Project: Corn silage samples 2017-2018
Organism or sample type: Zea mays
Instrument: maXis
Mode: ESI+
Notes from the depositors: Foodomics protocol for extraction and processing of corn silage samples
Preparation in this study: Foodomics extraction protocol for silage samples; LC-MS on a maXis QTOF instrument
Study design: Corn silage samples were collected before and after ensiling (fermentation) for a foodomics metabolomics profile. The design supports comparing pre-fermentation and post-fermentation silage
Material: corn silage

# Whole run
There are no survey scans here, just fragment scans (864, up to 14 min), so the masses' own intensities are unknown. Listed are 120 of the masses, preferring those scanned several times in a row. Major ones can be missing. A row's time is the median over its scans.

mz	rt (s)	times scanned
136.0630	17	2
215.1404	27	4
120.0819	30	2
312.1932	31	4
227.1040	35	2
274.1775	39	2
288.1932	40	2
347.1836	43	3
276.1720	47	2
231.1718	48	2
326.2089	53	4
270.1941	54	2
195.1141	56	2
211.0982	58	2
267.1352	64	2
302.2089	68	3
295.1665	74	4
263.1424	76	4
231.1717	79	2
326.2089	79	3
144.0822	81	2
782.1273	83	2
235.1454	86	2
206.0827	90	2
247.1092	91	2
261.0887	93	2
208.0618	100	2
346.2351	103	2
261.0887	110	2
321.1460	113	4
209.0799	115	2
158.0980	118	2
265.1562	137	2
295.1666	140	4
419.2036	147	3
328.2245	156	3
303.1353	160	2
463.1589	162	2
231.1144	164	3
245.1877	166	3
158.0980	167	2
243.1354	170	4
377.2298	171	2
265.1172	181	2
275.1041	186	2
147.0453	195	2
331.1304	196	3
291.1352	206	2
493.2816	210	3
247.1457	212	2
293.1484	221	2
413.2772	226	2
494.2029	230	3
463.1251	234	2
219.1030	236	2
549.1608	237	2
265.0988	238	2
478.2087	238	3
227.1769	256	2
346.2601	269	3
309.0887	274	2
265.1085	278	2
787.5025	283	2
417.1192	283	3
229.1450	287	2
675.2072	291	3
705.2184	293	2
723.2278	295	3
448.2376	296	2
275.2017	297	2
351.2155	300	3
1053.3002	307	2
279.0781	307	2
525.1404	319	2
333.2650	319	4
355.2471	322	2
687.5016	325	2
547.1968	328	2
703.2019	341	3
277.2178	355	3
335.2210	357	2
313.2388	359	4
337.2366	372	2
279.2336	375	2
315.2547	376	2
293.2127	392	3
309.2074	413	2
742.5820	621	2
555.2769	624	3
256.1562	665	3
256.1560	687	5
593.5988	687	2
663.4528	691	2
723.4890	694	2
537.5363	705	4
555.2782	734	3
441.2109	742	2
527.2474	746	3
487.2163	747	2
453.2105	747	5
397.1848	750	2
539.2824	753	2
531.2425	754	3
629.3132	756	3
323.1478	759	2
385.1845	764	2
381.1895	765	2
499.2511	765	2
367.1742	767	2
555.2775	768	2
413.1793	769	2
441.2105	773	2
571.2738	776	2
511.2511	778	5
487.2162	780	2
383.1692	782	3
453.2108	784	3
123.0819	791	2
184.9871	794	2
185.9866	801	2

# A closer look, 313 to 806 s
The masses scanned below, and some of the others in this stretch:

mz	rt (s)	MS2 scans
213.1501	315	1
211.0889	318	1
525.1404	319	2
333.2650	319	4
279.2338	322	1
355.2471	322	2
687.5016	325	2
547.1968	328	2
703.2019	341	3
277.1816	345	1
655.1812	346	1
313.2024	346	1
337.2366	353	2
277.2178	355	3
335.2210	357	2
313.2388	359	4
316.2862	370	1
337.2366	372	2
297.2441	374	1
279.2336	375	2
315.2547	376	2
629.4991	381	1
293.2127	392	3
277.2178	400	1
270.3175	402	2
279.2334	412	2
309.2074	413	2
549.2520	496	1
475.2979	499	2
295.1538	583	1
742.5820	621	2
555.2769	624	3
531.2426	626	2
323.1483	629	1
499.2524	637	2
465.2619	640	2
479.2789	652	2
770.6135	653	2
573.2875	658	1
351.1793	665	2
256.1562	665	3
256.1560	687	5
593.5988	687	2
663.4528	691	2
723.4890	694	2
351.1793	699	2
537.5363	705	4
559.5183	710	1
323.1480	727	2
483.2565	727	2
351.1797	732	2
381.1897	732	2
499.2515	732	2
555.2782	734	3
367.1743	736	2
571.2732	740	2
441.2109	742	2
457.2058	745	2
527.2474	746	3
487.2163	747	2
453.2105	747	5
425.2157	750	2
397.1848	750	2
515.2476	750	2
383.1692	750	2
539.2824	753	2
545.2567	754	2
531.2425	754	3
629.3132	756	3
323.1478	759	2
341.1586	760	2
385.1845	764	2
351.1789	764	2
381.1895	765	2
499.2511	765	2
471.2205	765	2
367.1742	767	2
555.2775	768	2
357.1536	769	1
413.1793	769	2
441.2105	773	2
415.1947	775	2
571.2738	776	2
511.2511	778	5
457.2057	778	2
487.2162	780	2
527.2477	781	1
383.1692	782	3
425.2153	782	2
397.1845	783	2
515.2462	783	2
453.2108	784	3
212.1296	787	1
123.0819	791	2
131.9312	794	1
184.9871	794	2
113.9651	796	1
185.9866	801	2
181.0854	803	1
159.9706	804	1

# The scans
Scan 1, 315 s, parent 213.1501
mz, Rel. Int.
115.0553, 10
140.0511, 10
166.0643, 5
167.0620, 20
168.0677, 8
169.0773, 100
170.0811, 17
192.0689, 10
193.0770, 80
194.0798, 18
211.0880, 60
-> Best ion formula, uncertain: C12H21O3+. This spectrum alone may not be enough to confirm it. Some main peaks are unassigned, so the spectrum may be mixed.

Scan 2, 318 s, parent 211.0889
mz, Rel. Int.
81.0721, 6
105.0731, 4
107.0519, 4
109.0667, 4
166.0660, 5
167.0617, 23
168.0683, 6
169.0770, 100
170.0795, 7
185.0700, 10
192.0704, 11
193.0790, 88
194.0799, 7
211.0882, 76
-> Fragments: 193.0790 C13H9N2+, 169.0770 C11H9N2+, 167.0617 C11H7N2+, 166.0660 C12H8N+. [M+H]+ of C13H10N2O; best candidate, uncertain: 1-acetyl beta carboline, CC(=O)c1nccc2c1[nH]c1ccccc12. Estimated probability 0.55.
Ranked candidates for C13H10N2O [M+H]+:
- 1-acetyl beta carboline, CC(=O)c1nccc2c1[nH]c1ccccc12 0.55
- 1-(9H-pyrido[3,4-b]indol-3-yl)ethanone, CC(=O)c1cc2c(cn1)[nH]c1ccccc12 0.04
- other 0.41

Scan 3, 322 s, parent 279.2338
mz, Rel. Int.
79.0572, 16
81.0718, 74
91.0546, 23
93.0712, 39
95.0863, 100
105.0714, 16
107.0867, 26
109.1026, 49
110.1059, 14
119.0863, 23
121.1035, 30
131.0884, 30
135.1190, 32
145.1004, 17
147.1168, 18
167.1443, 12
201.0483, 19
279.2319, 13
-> Assigned ions: 135.1190 C10H15+, 109.1026 C8H13+, 95.0863 C7H11+, 93.0712 C7H9+. Composition C18H31O2+; not identified further. Estimated probability 1.00.

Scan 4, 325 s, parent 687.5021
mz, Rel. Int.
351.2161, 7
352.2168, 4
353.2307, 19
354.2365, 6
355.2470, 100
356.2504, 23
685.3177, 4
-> C36H72NaO10+; most likely C18H36O5 as [2M+Na]+. No structure assigned. Another ion of the same compound would help confirm this. Estimated probability 0.80.

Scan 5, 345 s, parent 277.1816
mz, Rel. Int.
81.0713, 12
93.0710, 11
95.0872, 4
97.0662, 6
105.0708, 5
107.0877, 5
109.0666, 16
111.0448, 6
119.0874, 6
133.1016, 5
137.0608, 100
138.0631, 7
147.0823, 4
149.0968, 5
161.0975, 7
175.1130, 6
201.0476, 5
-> Assigned product ions: 137.0608 C8H9O2+, 109.0666 C7H9O+, 93.0710 C7H9+, 81.0713 C6H9+. Composition C17H25O3+; not identified further. Estimated probability 1.00.

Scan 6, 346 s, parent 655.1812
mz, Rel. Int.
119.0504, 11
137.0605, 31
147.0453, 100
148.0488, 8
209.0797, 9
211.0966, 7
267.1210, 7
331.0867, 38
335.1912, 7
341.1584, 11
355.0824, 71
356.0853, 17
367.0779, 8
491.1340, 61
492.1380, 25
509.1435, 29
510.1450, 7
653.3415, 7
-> Peaks explained: 355.0824 C19H15O7+, 147.0453 C9H7O2+. Best ion formula, uncertain: C36H31O12+. Estimated probability 0.75.

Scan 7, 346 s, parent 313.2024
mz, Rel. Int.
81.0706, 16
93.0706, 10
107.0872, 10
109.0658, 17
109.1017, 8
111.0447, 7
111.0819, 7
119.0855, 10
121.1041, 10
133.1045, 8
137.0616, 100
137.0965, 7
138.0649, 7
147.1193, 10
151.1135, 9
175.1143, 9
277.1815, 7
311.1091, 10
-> Best ion formula, uncertain: C17H29O5+. Another ion of the same compound would help confirm this. Estimated probability 0.87.

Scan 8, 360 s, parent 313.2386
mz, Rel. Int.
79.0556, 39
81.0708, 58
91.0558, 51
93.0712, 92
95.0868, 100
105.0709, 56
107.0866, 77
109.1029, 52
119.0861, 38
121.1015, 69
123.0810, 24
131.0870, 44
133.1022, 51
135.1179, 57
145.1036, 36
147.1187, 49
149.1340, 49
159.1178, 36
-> Assigned product ions: 107.0866 C8H11+, 95.0868 C7H11+, 93.0712 C7H9+. Composition C18H33O4+; not identified further. Estimated probability 1.00.

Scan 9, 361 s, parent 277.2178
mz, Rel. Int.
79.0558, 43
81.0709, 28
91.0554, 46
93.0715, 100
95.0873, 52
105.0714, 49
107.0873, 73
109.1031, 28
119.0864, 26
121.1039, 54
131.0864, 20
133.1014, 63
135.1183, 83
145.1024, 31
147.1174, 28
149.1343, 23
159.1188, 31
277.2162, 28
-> Assigned product ions: 135.1183 C10H15+, 133.1014 C10H13+, 107.0873 C8H11+, 105.0714 C8H9+, 95.0873 C7H11+, 93.0715 C7H9+. Composition C18H29O2+; not identified further. Estimated probability 1.00.

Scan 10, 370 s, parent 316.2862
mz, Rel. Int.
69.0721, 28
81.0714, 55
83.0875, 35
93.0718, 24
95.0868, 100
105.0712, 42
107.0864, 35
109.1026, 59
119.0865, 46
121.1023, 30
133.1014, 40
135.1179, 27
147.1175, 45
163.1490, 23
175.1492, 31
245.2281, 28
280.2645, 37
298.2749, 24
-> Composition C18H38NO3+; not identified further. Estimated probability 1.00.

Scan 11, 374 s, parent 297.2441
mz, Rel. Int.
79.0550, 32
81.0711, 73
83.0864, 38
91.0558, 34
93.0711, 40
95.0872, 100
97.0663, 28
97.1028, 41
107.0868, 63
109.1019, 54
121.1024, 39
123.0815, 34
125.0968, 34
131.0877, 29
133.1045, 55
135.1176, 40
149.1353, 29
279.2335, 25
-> Peaks explained: 109.1019 C8H13+, 107.0868 C8H11+, 95.0872 C7H11+, 81.0711 C6H9+. Composition C18H33O3+; not identified further. Estimated probability 1.00.

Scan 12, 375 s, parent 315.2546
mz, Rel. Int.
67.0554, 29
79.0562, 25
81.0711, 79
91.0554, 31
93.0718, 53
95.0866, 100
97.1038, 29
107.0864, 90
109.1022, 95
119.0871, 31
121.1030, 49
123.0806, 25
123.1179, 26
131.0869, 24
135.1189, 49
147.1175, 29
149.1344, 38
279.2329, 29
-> Peaks explained: 109.1022 C8H13+, 107.0864 C8H11+, 95.0866 C7H11+. C18H35O4+; most likely C18H34O4 as [M+H]+. No structure assigned. Estimated probability 0.72.

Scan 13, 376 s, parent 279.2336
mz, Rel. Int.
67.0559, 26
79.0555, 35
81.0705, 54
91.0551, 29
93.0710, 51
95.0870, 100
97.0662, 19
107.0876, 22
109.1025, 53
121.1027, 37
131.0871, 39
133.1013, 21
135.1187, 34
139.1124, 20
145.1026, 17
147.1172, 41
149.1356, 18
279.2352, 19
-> Appears at about the same time as scan 12, and the two masses fit one molecule, C18H34O4, as [M+H]+ there and [M+H-2H2O]+ here. That would make the ion C18H31O2+.

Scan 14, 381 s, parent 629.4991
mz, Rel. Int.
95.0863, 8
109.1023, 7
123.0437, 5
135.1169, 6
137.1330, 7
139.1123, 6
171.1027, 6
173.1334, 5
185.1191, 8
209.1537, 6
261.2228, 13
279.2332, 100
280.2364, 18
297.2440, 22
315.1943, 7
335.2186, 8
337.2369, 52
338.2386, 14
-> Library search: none. Formula: undetermined. Fragments with one fitting formula: 137.1330 C10H17+, 109.1023 C8H13+, 95.0863 C7H11+.

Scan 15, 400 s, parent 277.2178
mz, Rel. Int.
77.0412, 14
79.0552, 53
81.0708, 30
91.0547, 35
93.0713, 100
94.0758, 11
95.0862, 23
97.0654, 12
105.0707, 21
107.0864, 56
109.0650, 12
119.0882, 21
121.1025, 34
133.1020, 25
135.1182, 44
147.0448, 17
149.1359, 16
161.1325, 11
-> Assigned ions: 135.1182 C10H15+, 107.0864 C8H11+, 93.0713 C7H9+, 79.0552 C6H7+. Composition C18H29O2+; not identified further. Estimated probability 1.00.

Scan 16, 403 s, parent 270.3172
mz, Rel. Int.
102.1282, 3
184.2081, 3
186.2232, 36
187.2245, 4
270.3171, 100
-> Peaks explained: 186.2232 C12H28N+, 184.2081 C12H26N+, 102.1282 C6H16N+. Composition C18H40N+; not identified further. Estimated probability 1.00.

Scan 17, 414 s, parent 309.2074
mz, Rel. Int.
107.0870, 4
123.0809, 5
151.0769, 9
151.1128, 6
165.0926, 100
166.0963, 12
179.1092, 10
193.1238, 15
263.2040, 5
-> Assigned ions: 193.1238 C12H17O2+, 179.1092 C11H15O2+, 165.0926 C10H13O2+, 151.1128 C10H15O+, 151.0769 C9H11O2+, 123.0809 C8H11O+. Composition C18H29O4+; not identified further. Estimated probability 1.00.

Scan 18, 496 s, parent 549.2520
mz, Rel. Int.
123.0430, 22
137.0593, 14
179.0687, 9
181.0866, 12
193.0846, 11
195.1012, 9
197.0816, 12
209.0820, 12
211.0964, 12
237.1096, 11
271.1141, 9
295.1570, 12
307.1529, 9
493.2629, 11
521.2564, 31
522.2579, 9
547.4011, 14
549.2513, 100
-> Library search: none. Formula: undetermined. Precursor loses CO to 521.2564.

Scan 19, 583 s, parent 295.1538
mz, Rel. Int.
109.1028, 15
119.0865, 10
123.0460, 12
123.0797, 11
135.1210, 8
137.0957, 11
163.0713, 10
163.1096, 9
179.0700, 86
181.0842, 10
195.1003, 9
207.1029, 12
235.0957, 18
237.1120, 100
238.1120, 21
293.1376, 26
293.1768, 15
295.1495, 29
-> Assigned ions: 237.1120 C11H18NaO4+, 235.0957 C11H16NaO4+, 179.0700 C8H12NaO3+, 109.1028 C8H13+. Best ion formula, uncertain: C14H24NaO5+. Estimated probability 0.80.
Ranked candidates for C14H24O5 [M+Na]+:
- 1,2-bis[(4S)-2,2-dimethyl-1,3-dioxolan-4-yl]but-3-en-2-ol, C=CC(O)(CC1COC(C)(C)O1)C1COC(C)(C)O1 0.16
- other 0.84

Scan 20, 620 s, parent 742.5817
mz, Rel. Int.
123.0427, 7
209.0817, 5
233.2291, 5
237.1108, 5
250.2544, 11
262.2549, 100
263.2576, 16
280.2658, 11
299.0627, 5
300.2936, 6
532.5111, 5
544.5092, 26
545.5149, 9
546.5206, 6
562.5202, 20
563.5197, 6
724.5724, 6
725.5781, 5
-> Assigned ions: 563.5197 C40H67O+, 532.5111 C35H66NO2+, 300.2936 C18H38NO2+, 280.2658 C18H34NO+, 262.2549 C18H32N+, 250.2544 C17H32N+. C42H80NO9+; most likely C42H79NO9 as [M+H]+. No structure assigned. Estimated probability 0.96.

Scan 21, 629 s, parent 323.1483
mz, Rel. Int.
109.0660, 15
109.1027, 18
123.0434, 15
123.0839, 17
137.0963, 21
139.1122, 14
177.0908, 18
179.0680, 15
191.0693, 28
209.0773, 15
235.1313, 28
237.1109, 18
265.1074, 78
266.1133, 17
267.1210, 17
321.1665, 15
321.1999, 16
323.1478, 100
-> Best ion formula, uncertain: C15H24NaO6+. This spectrum alone may not be enough to confirm it. Estimated probability 0.55.

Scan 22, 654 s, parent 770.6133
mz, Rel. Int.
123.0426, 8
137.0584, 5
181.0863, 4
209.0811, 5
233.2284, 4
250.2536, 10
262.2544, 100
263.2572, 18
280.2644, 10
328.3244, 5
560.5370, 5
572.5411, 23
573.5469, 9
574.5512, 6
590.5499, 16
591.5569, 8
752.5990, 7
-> Peaks explained: 280.2644 C18H34NO+, 262.2544 C18H32N+, 250.2536 C17H32N+. Lipid HexCer 38:2;O3 (C44H83NO9, [M+H]+); chains and positions are not fixed. Estimated probability 0.96.

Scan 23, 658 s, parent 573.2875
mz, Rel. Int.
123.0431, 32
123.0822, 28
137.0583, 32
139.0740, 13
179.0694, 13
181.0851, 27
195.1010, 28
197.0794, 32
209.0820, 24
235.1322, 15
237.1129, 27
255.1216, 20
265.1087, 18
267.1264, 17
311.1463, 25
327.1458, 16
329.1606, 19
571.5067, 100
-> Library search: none. Formula: undetermined. Fragments with one fitting formula: 123.0822 C8H11O+.

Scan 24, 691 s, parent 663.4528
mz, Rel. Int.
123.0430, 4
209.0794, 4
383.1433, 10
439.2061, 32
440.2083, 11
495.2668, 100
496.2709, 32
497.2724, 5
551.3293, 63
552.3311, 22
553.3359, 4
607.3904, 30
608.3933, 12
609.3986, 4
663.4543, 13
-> Fragment formulas: 495.2668 C30H40O4P+, 439.2061 C26H32O4P+. Level 2: Tris(2,4-di-tert-butylphenyl)phosphate | C42H63O4P | [M+H]+ | CC(C)(C)c1ccc(OP(=O)(Oc2ccc(C(C)(C)C)cc2C(C)(C)C)Oc2ccc(C(C)(C)C)cc2C(C)(C)C)c(C(C)(C)C)c1

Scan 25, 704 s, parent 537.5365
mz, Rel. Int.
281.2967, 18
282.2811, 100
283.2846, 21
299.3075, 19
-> [M+H]+ of C34H68N2O2; a weak lead is N-[2-(hexadecanoylamino)ethyl]hexadecanamide, CCCCCCCCCCCCCCCC(=O)NCCNC(=O)CCCCCCCCCCCCCCC or something close to it. Estimated probability 0.68.

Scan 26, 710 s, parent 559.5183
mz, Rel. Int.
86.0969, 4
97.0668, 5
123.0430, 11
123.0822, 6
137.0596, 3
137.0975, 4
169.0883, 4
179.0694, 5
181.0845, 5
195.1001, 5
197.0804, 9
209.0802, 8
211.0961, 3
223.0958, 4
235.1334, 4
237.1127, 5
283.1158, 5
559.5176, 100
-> Comes out with scan 25, and the two masses fit one molecule, C34H68N2O2, as [M+H]+ there and [M+Na]+ here. From this scan alone: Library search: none. Formula: undetermined. Fragments with one fitting formula: 123.0822 C8H11O+, 86.0969 C5H12N+.

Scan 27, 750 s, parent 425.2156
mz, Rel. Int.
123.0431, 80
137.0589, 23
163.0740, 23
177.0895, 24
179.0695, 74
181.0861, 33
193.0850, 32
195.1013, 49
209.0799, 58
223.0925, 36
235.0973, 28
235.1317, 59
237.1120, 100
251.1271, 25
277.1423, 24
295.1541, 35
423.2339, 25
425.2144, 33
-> Assigned product ions: 237.1120 C11H18NaO4+, 235.1317 C12H20NaO3+, 179.0695 C8H12NaO3+, 123.0431 C5H8NaO2+. C20H34NaO8+; most likely C20H34O8 as [M+Na]+. No structure assigned. Estimated probability 0.91.

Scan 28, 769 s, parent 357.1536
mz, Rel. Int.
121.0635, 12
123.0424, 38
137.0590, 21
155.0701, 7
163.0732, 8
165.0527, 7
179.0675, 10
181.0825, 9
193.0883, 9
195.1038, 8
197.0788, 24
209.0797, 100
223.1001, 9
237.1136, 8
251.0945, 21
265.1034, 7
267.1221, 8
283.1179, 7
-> Peaks explained: 209.0797 C9H14NaO4+, 123.0424 C5H8NaO2+. C15H26NaO8+; most likely C15H26O8 as [M+Na]+. No structure assigned. Estimated probability 0.82.

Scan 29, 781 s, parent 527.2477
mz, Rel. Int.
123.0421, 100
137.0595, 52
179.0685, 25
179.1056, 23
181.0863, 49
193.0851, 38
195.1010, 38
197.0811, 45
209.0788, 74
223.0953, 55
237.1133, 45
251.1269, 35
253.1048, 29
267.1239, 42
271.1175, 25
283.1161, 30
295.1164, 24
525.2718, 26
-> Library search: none. Formula candidates: C24H40NaO11+, score 0.10.

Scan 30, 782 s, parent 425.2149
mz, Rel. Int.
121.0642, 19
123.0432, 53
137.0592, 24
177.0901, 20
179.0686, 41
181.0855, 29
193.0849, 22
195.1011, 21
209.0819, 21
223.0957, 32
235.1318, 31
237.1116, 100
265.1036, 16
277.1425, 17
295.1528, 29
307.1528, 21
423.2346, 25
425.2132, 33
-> C20H34NaO8+; most likely C20H34O8 as [M+Na]+. No structure assigned. Estimated probability 0.90.

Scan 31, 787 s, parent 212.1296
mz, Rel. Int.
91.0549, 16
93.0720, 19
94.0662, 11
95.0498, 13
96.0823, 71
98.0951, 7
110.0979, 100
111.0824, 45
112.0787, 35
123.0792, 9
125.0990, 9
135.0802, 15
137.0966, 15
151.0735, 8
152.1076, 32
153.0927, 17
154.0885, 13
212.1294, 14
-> Peaks explained: 153.0927 C9H13O2+, 152.1076 C9H14NO+, 111.0824 C7H11O+, 110.0979 C7H12N+, 96.0823 C6H10N+, 91.0549 C7H7+. Composition C11H18NO3+; not identified further. Estimated probability 0.99.

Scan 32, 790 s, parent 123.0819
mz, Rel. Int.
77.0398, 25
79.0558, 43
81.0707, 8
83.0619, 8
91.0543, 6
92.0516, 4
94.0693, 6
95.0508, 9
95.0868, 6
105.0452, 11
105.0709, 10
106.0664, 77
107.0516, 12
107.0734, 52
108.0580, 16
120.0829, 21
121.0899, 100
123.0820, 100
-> Assigned ions: 79.0558 C6H7+, 77.0398 C6H5+. Best ion formula, uncertain: C8H11O+.

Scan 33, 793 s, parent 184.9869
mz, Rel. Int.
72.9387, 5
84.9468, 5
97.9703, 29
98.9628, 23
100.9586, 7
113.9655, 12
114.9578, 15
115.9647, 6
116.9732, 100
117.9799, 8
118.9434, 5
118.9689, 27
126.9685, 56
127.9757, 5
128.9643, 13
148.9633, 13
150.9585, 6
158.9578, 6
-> Likely inorganic or metal-containing ion. Estimated probability 0.80.

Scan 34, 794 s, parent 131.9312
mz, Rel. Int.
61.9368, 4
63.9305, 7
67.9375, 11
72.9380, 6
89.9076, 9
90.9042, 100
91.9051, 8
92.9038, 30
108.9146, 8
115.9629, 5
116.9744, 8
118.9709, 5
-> Likely inorganic or metal-containing ion. Estimated probability 0.80.

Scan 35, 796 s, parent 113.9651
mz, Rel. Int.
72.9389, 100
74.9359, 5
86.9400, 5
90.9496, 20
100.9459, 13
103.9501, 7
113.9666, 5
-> Likely inorganic or metal-containing ion. Estimated probability 0.80.

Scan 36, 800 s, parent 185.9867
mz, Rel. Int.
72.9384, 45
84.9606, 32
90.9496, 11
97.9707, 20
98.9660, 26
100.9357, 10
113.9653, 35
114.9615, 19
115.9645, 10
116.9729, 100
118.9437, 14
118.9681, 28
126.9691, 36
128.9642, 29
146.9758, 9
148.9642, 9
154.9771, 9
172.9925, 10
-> Probably not a sample metabolite as such: iron adduct ion, FeC5H8NO3+. Estimated probability 0.93.

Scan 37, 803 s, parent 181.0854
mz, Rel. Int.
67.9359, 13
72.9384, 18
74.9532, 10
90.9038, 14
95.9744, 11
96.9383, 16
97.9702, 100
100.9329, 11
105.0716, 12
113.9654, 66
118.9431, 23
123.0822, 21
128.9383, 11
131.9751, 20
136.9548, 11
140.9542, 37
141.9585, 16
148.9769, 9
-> Likely inorganic or metal-containing ion. Estimated probability 0.80.

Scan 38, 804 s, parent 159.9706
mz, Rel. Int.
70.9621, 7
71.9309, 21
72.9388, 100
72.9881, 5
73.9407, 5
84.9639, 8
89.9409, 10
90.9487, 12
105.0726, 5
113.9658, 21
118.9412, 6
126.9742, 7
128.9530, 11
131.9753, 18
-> Likely inorganic or metal-containing ion. Estimated probability 0.80.

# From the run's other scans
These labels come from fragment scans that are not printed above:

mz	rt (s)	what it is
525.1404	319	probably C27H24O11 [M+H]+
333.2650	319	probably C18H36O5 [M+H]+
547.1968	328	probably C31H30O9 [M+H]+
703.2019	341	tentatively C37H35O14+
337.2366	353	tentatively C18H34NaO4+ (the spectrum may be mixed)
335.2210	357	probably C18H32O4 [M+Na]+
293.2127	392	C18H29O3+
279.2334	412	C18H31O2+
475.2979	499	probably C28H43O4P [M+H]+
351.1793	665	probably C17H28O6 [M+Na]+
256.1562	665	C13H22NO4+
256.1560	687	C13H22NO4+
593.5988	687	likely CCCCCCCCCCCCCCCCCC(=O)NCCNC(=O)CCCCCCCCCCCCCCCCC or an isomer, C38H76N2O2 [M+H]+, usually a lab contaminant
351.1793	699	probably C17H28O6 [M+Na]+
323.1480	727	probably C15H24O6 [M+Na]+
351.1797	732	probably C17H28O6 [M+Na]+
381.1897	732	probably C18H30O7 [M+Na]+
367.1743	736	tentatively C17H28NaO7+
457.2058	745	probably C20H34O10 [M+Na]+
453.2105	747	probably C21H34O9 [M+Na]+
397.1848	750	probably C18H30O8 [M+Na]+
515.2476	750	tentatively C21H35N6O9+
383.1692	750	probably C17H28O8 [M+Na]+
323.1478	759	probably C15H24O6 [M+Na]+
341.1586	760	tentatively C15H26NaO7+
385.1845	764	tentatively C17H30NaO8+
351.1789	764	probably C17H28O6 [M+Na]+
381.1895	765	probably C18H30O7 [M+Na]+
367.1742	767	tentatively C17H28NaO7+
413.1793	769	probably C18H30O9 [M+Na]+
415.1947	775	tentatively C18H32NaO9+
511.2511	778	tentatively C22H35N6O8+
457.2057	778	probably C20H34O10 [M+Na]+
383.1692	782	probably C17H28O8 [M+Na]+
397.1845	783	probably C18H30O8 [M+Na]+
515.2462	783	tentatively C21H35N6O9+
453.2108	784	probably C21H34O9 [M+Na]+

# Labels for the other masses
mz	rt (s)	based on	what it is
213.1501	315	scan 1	tentatively C12H21O3+ (the spectrum may be mixed)
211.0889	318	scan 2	tentatively 1-acetyl beta carboline, C13H10N2O [M+H]+
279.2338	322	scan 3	C18H31O2+
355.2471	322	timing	probably [M+Na]+ of the molecule that gives 333.2650 (C18H36O5)
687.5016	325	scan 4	probably C18H36O5 [2M+Na]+
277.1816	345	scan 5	C17H25O3+
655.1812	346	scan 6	tentatively C36H31O12+
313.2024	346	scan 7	tentatively C17H29O5+
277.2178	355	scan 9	C18H29O2+
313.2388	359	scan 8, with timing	probably [M+H]+ of the molecule that gives 335.2210 (C18H32O4)
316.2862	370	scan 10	C18H38NO3+
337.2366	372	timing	probably [M+Na]+ of the molecule that gives 315.2547 (C18H34O4)
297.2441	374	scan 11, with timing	probably [M+H-H2O]+ of the molecule that gives 315.2547 (C18H34O4)
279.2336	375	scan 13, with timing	probably [M+H-2H2O]+ of the molecule that gives 315.2547 (C18H34O4)
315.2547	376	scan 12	probably C18H34O4 [M+H]+
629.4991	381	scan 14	unlabelled
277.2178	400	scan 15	C18H29O2+
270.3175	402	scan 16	C18H40N+
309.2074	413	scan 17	C18H29O4+
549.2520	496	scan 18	unlabelled
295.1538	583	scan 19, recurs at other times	tentatively C14H24NaO5+ (perhaps background, or a peak's tail)
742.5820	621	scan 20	probably C42H79NO9 [M+H]+
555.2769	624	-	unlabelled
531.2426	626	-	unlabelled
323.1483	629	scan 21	tentatively C15H24NaO6+
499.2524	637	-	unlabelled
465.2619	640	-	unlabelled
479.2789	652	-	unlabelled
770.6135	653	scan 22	HexCer 38:2;O3, C44H83NO9 [M+H]+
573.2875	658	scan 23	unlabelled
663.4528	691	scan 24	putatively Tris(2,4-di-tert-butylphenyl)phosphate, C42H63O4P [M+H]+, usually a lab contaminant
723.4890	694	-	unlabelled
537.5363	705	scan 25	tentatively N-[2-(hexadecanoylamino)ethyl]hexadecanamide or an isomer, C34H68N2O2 [M+H]+, usually a lab contaminant
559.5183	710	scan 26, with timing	probably [M+Na]+ of the molecule that gives 537.5363 (tentatively N-[2-(hexadecanoylamino)ethyl]hexadecanamide or an isomer), usually a lab contaminant
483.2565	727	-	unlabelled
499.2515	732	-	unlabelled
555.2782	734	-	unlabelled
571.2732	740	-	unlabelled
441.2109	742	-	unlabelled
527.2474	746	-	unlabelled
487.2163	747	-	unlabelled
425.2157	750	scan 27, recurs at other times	probably C20H34O8 [M+Na]+ (perhaps background, or a peak's tail)
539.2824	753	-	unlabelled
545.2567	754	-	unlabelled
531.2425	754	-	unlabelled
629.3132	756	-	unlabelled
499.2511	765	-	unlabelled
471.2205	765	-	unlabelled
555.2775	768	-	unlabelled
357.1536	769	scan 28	probably C15H26O8 [M+Na]+
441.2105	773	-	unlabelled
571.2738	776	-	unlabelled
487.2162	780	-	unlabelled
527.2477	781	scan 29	unlabelled
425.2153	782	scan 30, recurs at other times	probably C20H34O8 [M+Na]+ (perhaps background, or a peak's tail)
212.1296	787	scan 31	C11H18NO3+
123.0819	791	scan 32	tentatively C8H11O+
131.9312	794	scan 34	probably an inorganic or metal-containing ion
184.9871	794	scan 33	probably an inorganic or metal-containing ion
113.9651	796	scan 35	probably an inorganic or metal-containing ion
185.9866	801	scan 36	probably an iron adduct ion
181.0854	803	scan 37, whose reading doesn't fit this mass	unlabelled
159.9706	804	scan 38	probably an inorganic or metal-containing ion

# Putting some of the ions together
- At 319 s, 2 masses probably come from one molecule, C18H36O5: 333.2650 [M+H]+ and 355.2471 [M+Na]+.
- At 357 s, 2 masses probably come from one molecule, C18H32O4: 335.2210 [M+Na]+ and 313.2388 [M+H]+.
- At 376 s, 4 masses probably come from one molecule, C18H34O4: 315.2547 [M+H]+, 337.2366 [M+Na]+, 297.2441 [M+H-H2O]+ and 279.2336 [M+H-2H2O]+.
- At 705 s, 2 masses probably come from one molecule, tentatively N-[2-(hexadecanoylamino)ethyl]hexadecanamide or an isomer (C34H68N2O2), usually a lab contaminant: 537.5363 [M+H]+ and 559.5183 [M+Na]+.